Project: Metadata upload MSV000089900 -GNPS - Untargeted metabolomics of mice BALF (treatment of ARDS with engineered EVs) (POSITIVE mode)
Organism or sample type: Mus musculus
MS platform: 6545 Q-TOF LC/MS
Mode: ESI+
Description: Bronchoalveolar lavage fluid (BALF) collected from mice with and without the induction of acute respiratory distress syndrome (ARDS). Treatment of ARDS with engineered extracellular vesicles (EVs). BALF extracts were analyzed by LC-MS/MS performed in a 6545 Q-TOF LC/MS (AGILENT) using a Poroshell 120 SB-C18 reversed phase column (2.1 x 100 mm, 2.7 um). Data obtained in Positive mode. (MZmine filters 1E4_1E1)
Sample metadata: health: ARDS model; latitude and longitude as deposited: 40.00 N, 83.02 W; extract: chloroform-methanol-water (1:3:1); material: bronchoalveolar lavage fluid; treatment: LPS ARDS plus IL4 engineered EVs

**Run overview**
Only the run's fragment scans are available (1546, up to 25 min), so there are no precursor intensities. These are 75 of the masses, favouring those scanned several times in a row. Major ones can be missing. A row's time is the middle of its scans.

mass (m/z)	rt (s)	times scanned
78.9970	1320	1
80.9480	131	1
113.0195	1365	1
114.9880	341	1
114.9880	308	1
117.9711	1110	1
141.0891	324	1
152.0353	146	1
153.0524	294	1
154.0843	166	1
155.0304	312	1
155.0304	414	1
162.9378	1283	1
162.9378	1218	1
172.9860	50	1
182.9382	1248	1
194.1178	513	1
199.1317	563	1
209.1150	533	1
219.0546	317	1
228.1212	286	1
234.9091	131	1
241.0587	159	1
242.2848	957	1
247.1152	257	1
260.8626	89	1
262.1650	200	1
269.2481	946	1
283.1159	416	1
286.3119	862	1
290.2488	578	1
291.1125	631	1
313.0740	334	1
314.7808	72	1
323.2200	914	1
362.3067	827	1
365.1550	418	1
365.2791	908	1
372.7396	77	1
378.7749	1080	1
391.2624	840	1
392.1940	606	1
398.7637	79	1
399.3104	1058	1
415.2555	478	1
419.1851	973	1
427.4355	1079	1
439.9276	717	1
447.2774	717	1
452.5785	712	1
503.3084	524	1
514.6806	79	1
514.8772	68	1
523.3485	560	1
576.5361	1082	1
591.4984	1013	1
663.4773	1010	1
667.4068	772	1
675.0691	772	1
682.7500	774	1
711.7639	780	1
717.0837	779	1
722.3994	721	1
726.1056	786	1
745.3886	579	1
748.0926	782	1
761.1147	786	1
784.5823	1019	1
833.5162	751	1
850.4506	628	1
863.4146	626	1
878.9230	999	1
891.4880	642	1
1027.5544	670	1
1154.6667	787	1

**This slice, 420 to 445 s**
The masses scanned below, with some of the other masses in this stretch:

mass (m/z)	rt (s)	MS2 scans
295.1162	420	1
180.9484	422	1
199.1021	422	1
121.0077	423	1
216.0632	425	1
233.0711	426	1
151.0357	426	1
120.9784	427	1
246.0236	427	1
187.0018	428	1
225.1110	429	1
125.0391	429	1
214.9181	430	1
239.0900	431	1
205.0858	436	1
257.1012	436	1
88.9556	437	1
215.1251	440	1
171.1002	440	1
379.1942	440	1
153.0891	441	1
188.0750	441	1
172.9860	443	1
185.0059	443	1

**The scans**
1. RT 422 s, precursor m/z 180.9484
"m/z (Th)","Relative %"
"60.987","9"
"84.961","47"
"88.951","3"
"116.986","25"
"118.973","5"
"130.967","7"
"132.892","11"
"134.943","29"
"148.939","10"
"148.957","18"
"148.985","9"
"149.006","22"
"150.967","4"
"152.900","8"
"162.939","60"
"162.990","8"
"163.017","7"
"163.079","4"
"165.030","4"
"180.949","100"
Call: Likely inorganic or metal-containing ion.

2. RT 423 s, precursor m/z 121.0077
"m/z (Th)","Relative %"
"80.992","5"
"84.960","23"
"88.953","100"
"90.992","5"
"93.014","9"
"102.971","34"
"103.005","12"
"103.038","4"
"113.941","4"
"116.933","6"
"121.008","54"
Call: Likely inorganic or metal-containing ion.

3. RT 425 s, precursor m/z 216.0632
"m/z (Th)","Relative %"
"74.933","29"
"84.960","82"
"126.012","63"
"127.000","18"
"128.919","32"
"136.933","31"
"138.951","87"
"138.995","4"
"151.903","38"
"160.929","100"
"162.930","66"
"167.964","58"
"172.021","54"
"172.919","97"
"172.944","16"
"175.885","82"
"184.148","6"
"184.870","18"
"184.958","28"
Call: Best ion formula, uncertain: C10H11NNaO3+. This ion alone may not settle the call. Some main peaks are unassigned, so the spectrum may be mixed.

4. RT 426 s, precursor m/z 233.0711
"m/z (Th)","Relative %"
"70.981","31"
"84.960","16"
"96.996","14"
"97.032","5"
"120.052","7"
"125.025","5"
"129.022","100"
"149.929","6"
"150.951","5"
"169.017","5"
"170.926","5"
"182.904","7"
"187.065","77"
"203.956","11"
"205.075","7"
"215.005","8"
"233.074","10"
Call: Best ion formula, uncertain: C7H13N4O3S+.
Peak formulas, by exact mass:
- 96.996 CH5O3S+
- 187.065 C6H11N4OS+ (CH2O2 lost)

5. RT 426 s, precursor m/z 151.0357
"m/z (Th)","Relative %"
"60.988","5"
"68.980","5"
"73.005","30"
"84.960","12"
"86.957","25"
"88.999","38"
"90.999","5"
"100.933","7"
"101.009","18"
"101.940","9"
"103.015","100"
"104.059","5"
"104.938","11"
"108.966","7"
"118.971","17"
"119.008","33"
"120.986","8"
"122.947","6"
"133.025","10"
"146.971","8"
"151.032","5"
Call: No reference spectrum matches. Formula candidates: C3H7N2O5+ 0.49. Precursor loses H2O to 133.025, CH4O to 119.008.

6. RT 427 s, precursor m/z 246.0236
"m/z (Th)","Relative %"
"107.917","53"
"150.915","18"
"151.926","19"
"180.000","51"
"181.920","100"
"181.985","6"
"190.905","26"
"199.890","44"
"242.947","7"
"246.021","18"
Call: Best ion formula, uncertain: C7H13NNaO3S2+. This ion alone may not settle the call. Some main peaks are unassigned, so the spectrum may be mixed.

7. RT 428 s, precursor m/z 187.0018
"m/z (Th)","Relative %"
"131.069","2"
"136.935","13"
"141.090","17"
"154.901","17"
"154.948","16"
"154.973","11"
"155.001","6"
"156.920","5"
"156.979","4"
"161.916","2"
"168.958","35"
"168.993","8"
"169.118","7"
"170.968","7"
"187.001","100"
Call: Likely inorganic or metal-containing ion. A better scan would help confirm this.

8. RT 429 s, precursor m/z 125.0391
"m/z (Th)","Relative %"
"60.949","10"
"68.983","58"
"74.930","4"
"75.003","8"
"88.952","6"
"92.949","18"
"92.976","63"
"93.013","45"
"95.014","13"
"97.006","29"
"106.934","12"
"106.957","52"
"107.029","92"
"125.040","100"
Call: Reads as aluminium adduct ion (AlC2H10O4+).

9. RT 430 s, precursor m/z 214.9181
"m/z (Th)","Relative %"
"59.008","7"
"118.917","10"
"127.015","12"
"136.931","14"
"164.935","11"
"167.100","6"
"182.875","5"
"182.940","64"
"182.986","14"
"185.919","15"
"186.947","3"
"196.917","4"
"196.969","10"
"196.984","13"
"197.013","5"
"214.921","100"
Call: Likely inorganic or metal-containing ion. A better scan would help confirm this.

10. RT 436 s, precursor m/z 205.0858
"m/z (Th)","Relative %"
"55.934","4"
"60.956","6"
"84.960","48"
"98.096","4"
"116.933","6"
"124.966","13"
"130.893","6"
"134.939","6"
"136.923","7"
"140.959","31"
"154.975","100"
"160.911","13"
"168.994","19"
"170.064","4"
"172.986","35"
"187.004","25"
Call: Likely inorganic or metal-containing ion.

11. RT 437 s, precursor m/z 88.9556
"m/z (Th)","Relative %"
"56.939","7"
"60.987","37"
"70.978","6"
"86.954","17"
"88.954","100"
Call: Likely inorganic or metal-containing ion.

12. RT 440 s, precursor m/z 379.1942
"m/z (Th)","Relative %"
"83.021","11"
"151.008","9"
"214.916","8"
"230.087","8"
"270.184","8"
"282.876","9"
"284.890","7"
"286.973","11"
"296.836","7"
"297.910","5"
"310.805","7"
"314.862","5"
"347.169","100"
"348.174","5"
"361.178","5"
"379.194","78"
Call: Best ion formula, uncertain: C22H24FN4O+.
Peak formulas, by exact mass:
- 347.169 C21H20FN4+ (CH4O lost)
- 379.194 C22H24FN4O+ (precursor)

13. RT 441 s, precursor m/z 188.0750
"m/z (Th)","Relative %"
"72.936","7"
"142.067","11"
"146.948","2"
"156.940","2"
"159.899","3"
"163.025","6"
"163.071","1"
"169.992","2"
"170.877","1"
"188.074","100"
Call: The ion is C8H14NO2S+. A better scan would help confirm this.

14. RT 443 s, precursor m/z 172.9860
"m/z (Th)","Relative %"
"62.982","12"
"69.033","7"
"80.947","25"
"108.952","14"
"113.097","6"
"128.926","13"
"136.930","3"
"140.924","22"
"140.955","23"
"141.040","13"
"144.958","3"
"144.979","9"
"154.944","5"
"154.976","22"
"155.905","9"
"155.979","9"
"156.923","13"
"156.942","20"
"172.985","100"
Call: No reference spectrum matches. No confident formula. Precursor loses H2O to 154.976.

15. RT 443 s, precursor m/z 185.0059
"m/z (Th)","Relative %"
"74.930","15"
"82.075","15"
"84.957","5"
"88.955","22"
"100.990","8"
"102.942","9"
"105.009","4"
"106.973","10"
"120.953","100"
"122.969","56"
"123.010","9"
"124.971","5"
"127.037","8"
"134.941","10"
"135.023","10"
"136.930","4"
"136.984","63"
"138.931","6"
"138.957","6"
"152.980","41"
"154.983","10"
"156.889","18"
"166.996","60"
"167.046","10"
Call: Likely inorganic or metal-containing ion.

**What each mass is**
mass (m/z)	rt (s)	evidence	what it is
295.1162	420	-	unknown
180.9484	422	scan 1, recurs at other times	probably an inorganic or metal-containing ion (perhaps background, or a peak's tail)
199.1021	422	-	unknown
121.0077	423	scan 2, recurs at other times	probably an inorganic or metal-containing ion (perhaps background, or a peak's tail)
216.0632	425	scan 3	tentatively C10H11NNaO3+ (the spectrum may be mixed)
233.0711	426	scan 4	tentatively C7H13N4O3S+
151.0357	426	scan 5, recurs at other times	unknown (perhaps background, or a peak's tail)
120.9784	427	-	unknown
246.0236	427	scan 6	tentatively C7H13NNaO3S2+ (the spectrum may be mixed)
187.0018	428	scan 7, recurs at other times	probably an inorganic or metal-containing ion (perhaps background, or a peak's tail)
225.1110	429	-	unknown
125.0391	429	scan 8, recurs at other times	probably an aluminium adduct ion (perhaps background, or a peak's tail)
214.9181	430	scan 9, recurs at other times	probably an inorganic or metal-containing ion (perhaps background, or a peak's tail)
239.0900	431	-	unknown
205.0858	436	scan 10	probably an inorganic or metal-containing ion
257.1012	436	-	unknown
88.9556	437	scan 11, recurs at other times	probably an inorganic or metal-containing ion (perhaps background, or a peak's tail)
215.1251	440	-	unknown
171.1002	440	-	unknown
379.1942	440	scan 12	tentatively C22H24FN4O+
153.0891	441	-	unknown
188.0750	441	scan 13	probably C8H14NO2S+
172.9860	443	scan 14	unknown
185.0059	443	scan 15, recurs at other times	probably an inorganic or metal-containing ion (perhaps background, or a peak's tail)